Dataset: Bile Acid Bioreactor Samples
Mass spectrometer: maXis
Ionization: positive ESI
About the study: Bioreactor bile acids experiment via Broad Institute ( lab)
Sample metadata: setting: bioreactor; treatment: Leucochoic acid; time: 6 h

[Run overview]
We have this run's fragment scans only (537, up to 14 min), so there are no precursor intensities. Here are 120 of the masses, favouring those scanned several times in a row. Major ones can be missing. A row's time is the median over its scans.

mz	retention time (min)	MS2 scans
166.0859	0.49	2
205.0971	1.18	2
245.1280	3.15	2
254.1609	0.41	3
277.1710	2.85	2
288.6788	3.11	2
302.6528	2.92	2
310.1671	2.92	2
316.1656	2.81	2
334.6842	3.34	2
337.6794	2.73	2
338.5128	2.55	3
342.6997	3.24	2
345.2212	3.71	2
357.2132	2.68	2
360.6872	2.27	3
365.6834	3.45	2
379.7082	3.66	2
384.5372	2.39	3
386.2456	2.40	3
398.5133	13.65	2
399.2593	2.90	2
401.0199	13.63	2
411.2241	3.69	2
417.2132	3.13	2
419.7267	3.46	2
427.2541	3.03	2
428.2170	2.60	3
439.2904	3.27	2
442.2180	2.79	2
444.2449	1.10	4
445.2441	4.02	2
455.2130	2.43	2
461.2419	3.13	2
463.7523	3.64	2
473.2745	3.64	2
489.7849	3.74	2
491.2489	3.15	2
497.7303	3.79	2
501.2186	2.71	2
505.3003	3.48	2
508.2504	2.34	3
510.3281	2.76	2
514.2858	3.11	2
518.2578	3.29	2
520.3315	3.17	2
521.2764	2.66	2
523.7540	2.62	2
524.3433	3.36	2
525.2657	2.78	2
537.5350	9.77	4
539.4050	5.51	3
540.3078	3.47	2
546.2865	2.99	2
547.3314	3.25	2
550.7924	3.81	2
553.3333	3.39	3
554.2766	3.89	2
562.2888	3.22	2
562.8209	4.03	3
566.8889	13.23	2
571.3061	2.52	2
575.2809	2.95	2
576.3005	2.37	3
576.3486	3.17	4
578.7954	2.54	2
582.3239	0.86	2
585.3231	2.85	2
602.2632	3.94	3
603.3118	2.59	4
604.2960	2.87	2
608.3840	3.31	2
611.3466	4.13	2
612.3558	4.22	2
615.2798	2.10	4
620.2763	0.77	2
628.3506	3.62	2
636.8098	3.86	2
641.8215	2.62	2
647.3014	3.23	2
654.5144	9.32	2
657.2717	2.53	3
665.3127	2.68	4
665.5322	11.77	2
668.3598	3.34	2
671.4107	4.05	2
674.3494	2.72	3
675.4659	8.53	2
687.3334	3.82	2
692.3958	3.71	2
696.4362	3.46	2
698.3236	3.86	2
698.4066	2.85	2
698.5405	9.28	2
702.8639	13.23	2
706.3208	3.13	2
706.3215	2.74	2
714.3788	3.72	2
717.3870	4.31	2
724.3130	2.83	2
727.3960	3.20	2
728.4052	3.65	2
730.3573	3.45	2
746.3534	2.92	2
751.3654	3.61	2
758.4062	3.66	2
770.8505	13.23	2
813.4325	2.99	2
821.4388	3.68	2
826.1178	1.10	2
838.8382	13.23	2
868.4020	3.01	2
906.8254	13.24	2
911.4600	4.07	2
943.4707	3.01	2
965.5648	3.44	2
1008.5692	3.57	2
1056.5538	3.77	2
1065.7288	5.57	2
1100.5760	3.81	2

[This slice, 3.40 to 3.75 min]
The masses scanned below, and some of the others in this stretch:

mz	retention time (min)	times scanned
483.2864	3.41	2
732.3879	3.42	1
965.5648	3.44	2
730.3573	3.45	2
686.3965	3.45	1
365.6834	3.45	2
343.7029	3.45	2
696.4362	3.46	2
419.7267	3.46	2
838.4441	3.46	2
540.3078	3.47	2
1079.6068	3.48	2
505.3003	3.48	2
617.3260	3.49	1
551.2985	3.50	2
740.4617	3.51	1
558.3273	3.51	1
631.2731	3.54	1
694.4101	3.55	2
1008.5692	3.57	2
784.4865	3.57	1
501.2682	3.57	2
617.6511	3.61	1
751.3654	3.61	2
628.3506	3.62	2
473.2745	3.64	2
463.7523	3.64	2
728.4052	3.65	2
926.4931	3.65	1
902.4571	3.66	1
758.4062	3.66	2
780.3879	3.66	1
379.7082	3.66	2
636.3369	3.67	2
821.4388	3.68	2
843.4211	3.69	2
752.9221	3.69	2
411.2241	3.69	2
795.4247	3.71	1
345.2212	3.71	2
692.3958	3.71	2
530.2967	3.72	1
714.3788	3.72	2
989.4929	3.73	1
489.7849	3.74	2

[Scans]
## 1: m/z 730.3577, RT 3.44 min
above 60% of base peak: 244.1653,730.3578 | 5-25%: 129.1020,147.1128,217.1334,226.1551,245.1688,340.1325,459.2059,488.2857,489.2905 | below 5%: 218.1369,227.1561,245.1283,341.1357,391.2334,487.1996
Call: Likely formula C35H51N7O8S ([M+H]+, ion C35H52N7O8S+).
Peak formulas, by exact mass:
  129.1020 C6H13N2O+
  147.1128 C6H15N2O2+
  217.1334 C13H17N2O+
  226.1551 C11H20N3O2+
  244.1653 C11H22N3O3+
  245.1283 C14H17N2O2+
  730.3578 C35H52N7O8S+ (precursor)
Possible structures for C35H51N7O8S [M+H]+ (probability):
  0.23 CSCCC(NC(=O)C1CCC(=O)N1)C(=O)N1CCCC1C(=O)NC(Cc1ccccc1)C(=O)N1CCCC1C(=O)NC(CCCCN)C(=O)O (in silico)
  0.77 none of these

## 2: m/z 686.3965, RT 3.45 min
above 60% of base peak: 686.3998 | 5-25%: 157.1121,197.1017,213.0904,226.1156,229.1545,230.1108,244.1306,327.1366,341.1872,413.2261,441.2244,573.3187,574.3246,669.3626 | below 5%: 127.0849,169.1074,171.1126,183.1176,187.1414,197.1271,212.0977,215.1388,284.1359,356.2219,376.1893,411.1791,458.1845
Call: Tentatively CCC(C)C(NC(=O)C1CCCN1C(=O)C(Cc1ccccc1)NC(=O)C1CCCN1C(=O)CNC(=O)C(N)CCCNC(=N)N)C(=O)O or a related isomer (C33H51N9O7, [M+H]+). Class: Polypeptides. This scan alone may not settle the call.
Peak formulas, by exact mass:
  169.1074 C7H13N4O+
  171.1126 C8H15N2O2+
  183.1176 C14H15+
  215.1388 C10H19N2O3+
  458.1845 C19H24N9O5+
  686.3998 C33H52N9O7+ (precursor)

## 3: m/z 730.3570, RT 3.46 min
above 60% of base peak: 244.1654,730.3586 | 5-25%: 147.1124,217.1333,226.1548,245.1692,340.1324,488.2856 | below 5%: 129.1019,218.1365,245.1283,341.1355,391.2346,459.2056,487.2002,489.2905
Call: Appears at about the same time as scan 2, and together they fit one molecule, C33H51N9O7, as [M+H]+ there and [M+2Na-H]+ here. From this scan alone: Likely formula C35H51N7O8S ([M+H]+, ion C35H52N7O8S+).
Peak formulas, by exact mass:
  129.1019 C6H13N2O+
  147.1124 C6H15N2O2+
  217.1333 C13H17N2O+
  226.1548 C11H20N3O2+
  244.1654 C11H22N3O3+
  730.3586 C35H52N7O8S+ (precursor)
Possible structures for C35H51N7O8S [M+H]+ (probability):
  0.23 CSCCC(NC(=O)C1CCC(=O)N1)C(=O)N1CCCC1C(=O)NC(Cc1ccccc1)C(=O)N1CCCC1C(=O)NC(CCCCN)C(=O)O (in silico)
  0.77 none of these

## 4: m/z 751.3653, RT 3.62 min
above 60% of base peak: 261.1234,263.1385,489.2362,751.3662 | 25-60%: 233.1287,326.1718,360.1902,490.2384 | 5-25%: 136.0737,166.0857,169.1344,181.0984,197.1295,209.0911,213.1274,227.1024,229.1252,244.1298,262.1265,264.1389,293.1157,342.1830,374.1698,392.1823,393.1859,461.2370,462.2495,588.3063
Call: [M+H]+ of C38H50N6O10; probably CC(C)C(NC(=O)C1CCCN1C(=O)C(N)Cc1ccc(O)cc1)C(=O)NC(CCC(=O)O)C(=O)N1CCCC1C(=O)NC(Cc1ccccc1)C(=O)O or a near isomer. Class: Carboxylic acids and derivatives.
Peak formulas, by exact mass:
  166.0857 C9H12NO2+
  169.1344 C9H17N2O+
  181.0984 C9H13N2O2+
  197.1295 C10H17N2O2+
  209.0911 C10H13N2O3+
  213.1274 C15H17O+
  233.1287 C13H17N2O2+
  244.1298 C10H18N3O4+
  261.1234 C14H17N2O3+
  263.1385 C14H19N2O3+
  751.3662 C38H51N6O10+ (precursor)

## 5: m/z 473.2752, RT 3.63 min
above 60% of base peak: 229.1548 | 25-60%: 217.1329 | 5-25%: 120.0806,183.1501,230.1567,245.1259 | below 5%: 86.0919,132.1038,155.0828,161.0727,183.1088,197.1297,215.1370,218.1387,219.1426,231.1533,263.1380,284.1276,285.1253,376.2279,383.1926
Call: Likely formula C25H36N4O5 ([M+H]+, ion C25H37N4O5+). Class: Polypeptides.
Peak formulas, by exact mass:
  120.0806 C8H10N+
  183.1501 C10H19N2O+
  215.1370 C10H19N2O3+
  217.1329 C13H17N2O+
  229.1548 C11H21N2O3+
Possible structures for C25H36N4O5 [M+H]+ (probability):
  0.19 CCC(C)C(NC(=O)C1CCCN1C(=O)C(Cc1ccccc1)NC(=O)C1CCCN1)C(=O)O (in silico)
  0.03 CC(C)CC(NC(=O)C1CCCN1C(=O)C(Cc1ccccc1)NC(=O)C1CCCN1)C(=O)O (in silico)
  0.78 none of these

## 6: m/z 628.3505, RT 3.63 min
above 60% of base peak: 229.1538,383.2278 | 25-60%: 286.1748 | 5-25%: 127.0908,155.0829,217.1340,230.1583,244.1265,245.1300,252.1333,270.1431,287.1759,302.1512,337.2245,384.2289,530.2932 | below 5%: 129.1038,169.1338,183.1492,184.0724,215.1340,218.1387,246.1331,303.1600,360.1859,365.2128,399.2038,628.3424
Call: Best ion formula, uncertain: C32H47N6O7+. What was isolated is the M+1 isotope of that ion.

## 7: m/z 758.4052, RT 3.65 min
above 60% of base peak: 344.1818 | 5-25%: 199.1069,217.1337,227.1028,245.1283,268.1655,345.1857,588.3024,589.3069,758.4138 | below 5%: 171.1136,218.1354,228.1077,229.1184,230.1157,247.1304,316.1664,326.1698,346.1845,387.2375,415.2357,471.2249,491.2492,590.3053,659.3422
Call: Likely formula C37H55N7O10 ([M+H]+, ion C37H56N7O10+). Class: Carboxylic acids and derivatives.
Peak formulas, by exact mass:
  199.1069 C9H15N2O3+
  217.1337 C13H17N2O+
  245.1283 C14H17N2O2+
  268.1655 C13H22N3O3+
  758.4138 C37H56N7O10+ (precursor)
Possible structures for C37H55N7O10 [M+H]+ (probability):
  0.22 CC(NC(=O)C(N)C(C)C)C(=O)N1CCCC1C(=O)NC(Cc1ccccc1)C(=O)N1CCCC1C(=O)NC(CCC(=O)O)C(=O)NC(C(=O)O)C(C)C (in silico)
  0.78 none of these

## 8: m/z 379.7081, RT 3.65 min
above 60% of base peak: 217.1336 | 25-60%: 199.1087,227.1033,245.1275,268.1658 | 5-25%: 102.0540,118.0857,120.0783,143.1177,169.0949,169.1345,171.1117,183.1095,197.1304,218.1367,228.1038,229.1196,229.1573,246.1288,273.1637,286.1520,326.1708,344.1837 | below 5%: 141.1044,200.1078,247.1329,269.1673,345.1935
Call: Fragments with one fitting formula: 118.0857 C5H12NO2+, 102.0540 C4H8NO2+.

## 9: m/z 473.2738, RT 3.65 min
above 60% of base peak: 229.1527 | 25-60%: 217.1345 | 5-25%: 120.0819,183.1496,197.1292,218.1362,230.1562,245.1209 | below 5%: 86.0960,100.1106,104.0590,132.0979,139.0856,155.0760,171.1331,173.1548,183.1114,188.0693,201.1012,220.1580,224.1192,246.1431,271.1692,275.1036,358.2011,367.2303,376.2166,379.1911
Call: Likely formula C25H36N4O5 ([M+H]+, ion C25H37N4O5+). Class: Polypeptides. This scan alone may not settle the call.
Peak formulas, by exact mass:
  120.0819 C8H10N+
  183.1496 C10H19N2O+
  197.1292 C10H17N2O2+
  217.1345 C13H17N2O+
  229.1527 C11H21N2O3+
  246.1431 C10H20N3O4+
Possible structures for C25H36N4O5 [M+H]+ (probability):
  0.17 CCC(C)C(NC(=O)C1CCCN1C(=O)C(Cc1ccccc1)NC(=O)C1CCCN1)C(=O)O (in silico)
  0.03 CC(C)CC(NC(=O)C1CCCN1C(=O)C(Cc1ccccc1)NC(=O)C1CCCN1)C(=O)O (in silico)
  0.80 none of these

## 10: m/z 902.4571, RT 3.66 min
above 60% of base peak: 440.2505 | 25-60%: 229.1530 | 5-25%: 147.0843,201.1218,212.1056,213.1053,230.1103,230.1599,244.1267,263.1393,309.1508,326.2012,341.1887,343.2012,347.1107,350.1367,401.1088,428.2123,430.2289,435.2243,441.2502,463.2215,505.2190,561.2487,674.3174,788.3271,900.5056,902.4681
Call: Likely formula C42H63N9O13 ([M+H]+, ion C42H64N9O13+). This scan alone may not settle the call.
Peak formulas, by exact mass:
  230.1599 C9H20N5O2+
  788.3271 C34H46N9O13+
  902.4681 C42H64N9O13+ (precursor)
Possible structures for C42H63N9O13 [M+H]+ (probability):
  0.22 CCC(C)C(NC(=O)C1CCCN1C(=O)C(CC(N)=O)NC(=O)C1CCCN1C(=O)C(NC(=O)C(CC(=O)O)NC(=O)C(CO)NC(=O)C(N)Cc1ccccc1)C(C)CC)C(=O)O
  0.78 none of these

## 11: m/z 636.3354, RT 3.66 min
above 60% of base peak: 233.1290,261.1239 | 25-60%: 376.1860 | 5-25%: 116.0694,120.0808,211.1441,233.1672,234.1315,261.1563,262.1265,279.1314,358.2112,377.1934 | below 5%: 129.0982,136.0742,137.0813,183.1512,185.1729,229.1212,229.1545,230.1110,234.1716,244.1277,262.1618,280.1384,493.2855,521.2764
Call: Likely formula C34H45N5O7 ([M+H]+, ion C34H46N5O7+).
Peak formulas, by exact mass:
  116.0694 C5H10NO2+
  120.0808 C8H10N+
  211.1441 C11H19N2O2+
  233.1290 C13H17N2O2+
  233.1672 C14H21N2O+
  261.1239 C14H17N2O3+
  261.1563 C10H21N4O4+
Possible structures for C34H45N5O7 [M+H]+ (probability):
  0.07 CCC(C)C(NC(=O)C(N)Cc1ccccc1)C(=O)N1CCCC1C(=O)NC(Cc1ccc(O)cc1)C(=O)N1CCCC1C(=O)O (in silico)
  0.05 CC(C)CC(NC(=O)C(N)Cc1ccccc1)C(=O)N1CCCC1C(=O)NC(Cc1ccc(O)cc1)C(=O)N1CCCC1C(=O)O (in silico)
  0.88 none of these

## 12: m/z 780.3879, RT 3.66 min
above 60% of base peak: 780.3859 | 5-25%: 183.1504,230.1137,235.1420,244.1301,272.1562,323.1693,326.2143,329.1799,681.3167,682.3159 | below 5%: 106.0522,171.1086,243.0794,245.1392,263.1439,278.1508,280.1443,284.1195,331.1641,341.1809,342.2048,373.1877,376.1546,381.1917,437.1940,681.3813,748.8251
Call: Elutes with scan 7, and together they fit one molecule, C37H55N7O10, as [M+H]+ there and [M+Na]+ here. So this ion is probably C37H55N7NaO10+.
Peak formulas, by exact mass:
  183.1504 C10H19N2O+
  780.3859 C37H55N7NaO10+ (precursor)

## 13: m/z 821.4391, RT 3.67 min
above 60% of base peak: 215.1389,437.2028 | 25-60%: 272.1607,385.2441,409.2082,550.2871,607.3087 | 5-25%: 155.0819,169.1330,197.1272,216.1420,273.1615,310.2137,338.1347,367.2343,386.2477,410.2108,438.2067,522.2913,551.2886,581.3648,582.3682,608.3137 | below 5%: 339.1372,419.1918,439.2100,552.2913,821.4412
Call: Likely formula C38H60N8O12 ([M+H]+, ion C38H61N8O12+). Class: Polypeptides.
Peak formulas, by exact mass:
  155.0819 C7H11N2O2+
  169.1330 C9H17N2O+
  215.1389 C10H19N2O3+
  821.4412 C38H61N8O12+ (precursor)
Possible structures for C38H60N8O12 [M+H]+ (probability):
  0.20 CC(C)CC(NC(=O)C(NC(=O)C1CCCN1C(=O)C(CCC(=O)O)NC(=O)C1CCC(=O)N1)C(C)C)C(=O)NCC(=O)N1CCCC1C(=O)NC(C(=O)O)C(C)C (in silico)
  0.80 none of these

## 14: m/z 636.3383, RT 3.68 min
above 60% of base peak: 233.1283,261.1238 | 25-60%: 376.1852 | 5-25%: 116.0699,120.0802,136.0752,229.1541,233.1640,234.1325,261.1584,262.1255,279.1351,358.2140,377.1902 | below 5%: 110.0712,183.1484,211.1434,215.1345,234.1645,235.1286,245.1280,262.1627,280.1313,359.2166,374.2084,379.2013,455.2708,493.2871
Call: Likely formula C34H45N5O7 ([M+H]+, ion C34H46N5O7+).
Peak formulas, by exact mass:
  116.0699 C5H10NO2+
  120.0802 C8H10N+
  136.0752 C8H10NO+
  229.1541 C11H21N2O3+
  233.1283 C13H17N2O2+
  233.1640 C14H21N2O+
  261.1238 C14H17N2O3+
Possible structures for C34H45N5O7 [M+H]+ (probability):
  0.07 CCC(C)C(NC(=O)C(N)Cc1ccccc1)C(=O)N1CCCC1C(=O)NC(Cc1ccc(O)cc1)C(=O)N1CCCC1C(=O)O (in silico)
  0.05 CC(C)CC(NC(=O)C(N)Cc1ccccc1)C(=O)N1CCCC1C(=O)NC(Cc1ccc(O)cc1)C(=O)N1CCCC1C(=O)O (in silico)
  0.88 none of these

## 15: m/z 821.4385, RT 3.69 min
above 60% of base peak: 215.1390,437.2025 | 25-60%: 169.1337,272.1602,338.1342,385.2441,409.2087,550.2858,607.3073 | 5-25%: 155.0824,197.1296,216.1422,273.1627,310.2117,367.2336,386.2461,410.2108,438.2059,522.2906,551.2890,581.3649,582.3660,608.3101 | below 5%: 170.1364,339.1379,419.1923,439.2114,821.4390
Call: Likely formula C38H60N8O12 ([M+H]+, ion C38H61N8O12+). Class: Polypeptides.
Peak formulas, by exact mass:
  155.0824 C7H11N2O2+
  169.1337 C9H17N2O+
  197.1296 C10H17N2O2+
  215.1390 C10H19N2O3+
  821.4390 C38H61N8O12+ (precursor)
Possible structures for C38H60N8O12 [M+H]+ (probability):
  0.20 CC(C)CC(NC(=O)C(NC(=O)C1CCCN1C(=O)C(CCC(=O)O)NC(=O)C1CCC(=O)N1)C(C)C)C(=O)NCC(=O)N1CCCC1C(=O)NC(C(=O)O)C(C)C (in silico)
  0.80 none of these

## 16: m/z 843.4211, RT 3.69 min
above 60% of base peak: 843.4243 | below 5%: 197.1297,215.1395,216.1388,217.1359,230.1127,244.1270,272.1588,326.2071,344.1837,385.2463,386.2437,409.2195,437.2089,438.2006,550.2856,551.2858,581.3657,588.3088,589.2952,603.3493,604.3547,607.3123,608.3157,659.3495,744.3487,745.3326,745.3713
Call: Comes out with scan 13, and the two masses fit one molecule, C38H60N8O12, as [M+H]+ there and [M+Na]+ here. That would make the ion C38H60N8NaO12+.
Peak formulas, by exact mass:
  216.1388 C14H18NO+
  843.4243 C38H60N8NaO12+ (precursor)

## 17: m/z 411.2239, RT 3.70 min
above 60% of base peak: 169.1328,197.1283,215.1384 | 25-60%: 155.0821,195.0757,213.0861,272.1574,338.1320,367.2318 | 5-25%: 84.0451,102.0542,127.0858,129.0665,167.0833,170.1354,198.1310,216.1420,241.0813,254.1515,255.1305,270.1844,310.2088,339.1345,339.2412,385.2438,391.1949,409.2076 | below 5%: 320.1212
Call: Losses from the precursor: CO2 to 367.2318. Fragments with one fitting formula: 102.0542 C4H8NO2+, 84.0451 C4H6NO+. Tentative formulas, best first: C19H31N4O6+ 0.09.

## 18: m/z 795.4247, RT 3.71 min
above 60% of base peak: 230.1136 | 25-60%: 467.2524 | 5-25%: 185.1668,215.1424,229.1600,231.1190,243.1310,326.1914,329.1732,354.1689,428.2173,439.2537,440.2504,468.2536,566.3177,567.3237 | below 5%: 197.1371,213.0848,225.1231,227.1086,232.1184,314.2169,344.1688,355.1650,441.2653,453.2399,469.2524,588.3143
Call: Likely formula C36H58N8O12 ([M+H]+, ion C36H59N8O12+).
Peak formulas, by exact mass:
  185.1668 C10H21N2O+
  215.1424 C15H19O+
  229.1600 C16H21O+
Possible structures for C36H58N8O12 [M+H]+ (probability):
  0.08 CCC(C)C(NC(=O)C(CCC(=O)O)NC(=O)C(CC(C)C)NC(=O)C1CCC(=O)N1)C(=O)NC(C(=O)N1CCCC1C(=O)NC(CC(N)=O)C(=O)O)C(C)C (in silico)
  0.03 CCC(C)C(NC(=O)C1CCC(=O)N1)C(=O)NC(CCC(=O)O)C(=O)NC(C(=O)NC(C(=O)N1CCCC1C(=O)NC(CC(N)=O)C(=O)O)C(C)C)C(C)CC (in silico)
  0.89 none of these

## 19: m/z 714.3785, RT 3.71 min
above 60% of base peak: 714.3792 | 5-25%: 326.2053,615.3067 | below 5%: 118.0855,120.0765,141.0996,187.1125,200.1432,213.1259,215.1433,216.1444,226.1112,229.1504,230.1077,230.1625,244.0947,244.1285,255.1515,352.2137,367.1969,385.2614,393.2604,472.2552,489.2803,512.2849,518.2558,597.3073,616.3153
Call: Fragments with one fitting formula: 118.0855 C5H12NO2+.

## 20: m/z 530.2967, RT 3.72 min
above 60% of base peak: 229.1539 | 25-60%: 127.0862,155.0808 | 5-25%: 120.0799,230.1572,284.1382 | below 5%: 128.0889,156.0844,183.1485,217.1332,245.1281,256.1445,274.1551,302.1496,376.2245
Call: Likely formula C27H39N5O6 ([M+H]+, ion C27H40N5O6+). Class: Polypeptides.
Peak formulas, by exact mass:
  120.0799 C8H10N+
  127.0862 C6H11N2O+
  155.0808 C7H11N2O2+
  183.1485 C10H19N2O+
  217.1332 C13H17N2O+
  229.1539 C11H21N2O3+
  302.1496 C16H20N3O3+
Possible structures for C27H39N5O6 [M+H]+ (probability):
  0.49 CCC(C)C(NC(=O)C1CCCN1C(=O)C(Cc1ccccc1)NC(=O)C1CCCN1C(=O)CN)C(=O)O
  0.21 CC(C)CC(NC(=O)C1CCCN1C(=O)C(Cc1ccccc1)NC(=O)C1CCCN1C(=O)CN)C(=O)O
  0.30 none of these

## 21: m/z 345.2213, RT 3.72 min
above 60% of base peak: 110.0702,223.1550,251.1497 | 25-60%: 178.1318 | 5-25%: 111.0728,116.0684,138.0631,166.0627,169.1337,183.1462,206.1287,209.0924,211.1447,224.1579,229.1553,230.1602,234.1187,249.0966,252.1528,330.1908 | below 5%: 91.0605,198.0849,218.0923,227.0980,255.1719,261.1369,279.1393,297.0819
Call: Likely magnesium adduct ion: MgC13H34N2O5Na+.

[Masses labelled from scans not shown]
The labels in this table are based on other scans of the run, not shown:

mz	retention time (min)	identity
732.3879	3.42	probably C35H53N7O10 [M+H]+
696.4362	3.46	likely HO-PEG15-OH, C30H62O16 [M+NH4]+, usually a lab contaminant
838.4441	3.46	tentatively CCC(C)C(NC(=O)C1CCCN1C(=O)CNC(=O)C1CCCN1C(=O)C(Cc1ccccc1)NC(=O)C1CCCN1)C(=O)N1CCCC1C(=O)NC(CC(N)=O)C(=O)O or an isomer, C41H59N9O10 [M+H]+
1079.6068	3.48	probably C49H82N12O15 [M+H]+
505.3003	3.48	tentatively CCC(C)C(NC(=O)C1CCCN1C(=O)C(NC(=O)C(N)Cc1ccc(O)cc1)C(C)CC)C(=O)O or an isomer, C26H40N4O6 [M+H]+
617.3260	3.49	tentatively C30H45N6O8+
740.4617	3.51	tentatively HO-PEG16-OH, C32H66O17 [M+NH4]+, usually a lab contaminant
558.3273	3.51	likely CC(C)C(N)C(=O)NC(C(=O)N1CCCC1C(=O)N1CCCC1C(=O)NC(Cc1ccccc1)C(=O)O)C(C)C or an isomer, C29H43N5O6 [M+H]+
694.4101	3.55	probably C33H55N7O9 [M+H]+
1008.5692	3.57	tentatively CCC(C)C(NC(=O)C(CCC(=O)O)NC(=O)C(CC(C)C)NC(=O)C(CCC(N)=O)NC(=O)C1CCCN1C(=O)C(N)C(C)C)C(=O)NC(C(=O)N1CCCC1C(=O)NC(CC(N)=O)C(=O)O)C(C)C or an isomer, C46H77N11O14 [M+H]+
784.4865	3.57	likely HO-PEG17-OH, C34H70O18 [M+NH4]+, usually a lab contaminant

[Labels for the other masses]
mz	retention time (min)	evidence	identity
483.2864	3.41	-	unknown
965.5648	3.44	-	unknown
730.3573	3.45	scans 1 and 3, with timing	probably C35H51N7O8S [M+H]+, though it may just be [M+2Na-H]+ of the molecule that gives 686.3965 (C33H51N9O7)
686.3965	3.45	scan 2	tentatively CCC(C)C(NC(=O)C1CCCN1C(=O)C(Cc1ccccc1)NC(=O)C1CCCN1C(=O)CNC(=O)C(N)CCCNC(=N)N)C(=O)O or an isomer, C33H51N9O7 [M+H]+
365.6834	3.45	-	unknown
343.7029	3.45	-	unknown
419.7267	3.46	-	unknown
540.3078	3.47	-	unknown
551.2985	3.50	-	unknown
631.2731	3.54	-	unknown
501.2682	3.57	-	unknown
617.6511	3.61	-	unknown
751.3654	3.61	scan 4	likely CC(C)C(NC(=O)C1CCCN1C(=O)C(N)Cc1ccc(O)cc1)C(=O)NC(CCC(=O)O)C(=O)N1CCCC1C(=O)NC(Cc1ccccc1)C(=O)O or an isomer, C38H50N6O10 [M+H]+
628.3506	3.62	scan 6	perhaps an isotope peak of C32H47N6O7+
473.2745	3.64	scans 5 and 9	probably C25H36N4O5 [M+H]+
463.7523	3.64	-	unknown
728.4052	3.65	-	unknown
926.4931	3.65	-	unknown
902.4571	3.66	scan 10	probably C42H63N9O13 [M+H]+
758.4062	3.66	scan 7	probably C37H55N7O10 [M+H]+
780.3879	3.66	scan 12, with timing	probably [M+Na]+ of the molecule that gives 758.4062 (C37H55N7O10)
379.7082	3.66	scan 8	unknown
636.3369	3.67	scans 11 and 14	probably C34H45N5O7 [M+H]+
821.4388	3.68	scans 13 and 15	probably C38H60N8O12 [M+H]+
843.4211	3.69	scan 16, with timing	probably [M+Na]+ of the molecule that gives 821.4388 (C38H60N8O12)
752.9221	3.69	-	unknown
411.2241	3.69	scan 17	unknown
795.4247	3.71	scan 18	probably C36H58N8O12 [M+H]+
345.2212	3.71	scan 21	probably a magnesium adduct ion
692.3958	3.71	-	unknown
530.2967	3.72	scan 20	probably C27H39N5O6 [M+H]+
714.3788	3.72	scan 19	unknown
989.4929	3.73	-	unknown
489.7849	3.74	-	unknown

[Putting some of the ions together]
- At 3.66 min, 2 masses probably come from one molecule, C37H55N7O10: 758.4062 [M+H]+ and 780.3879 [M+Na]+.
- At 3.68 min, 2 masses probably come from one molecule, C38H60N8O12: 821.4388 [M+H]+ and 843.4211 [M+Na]+.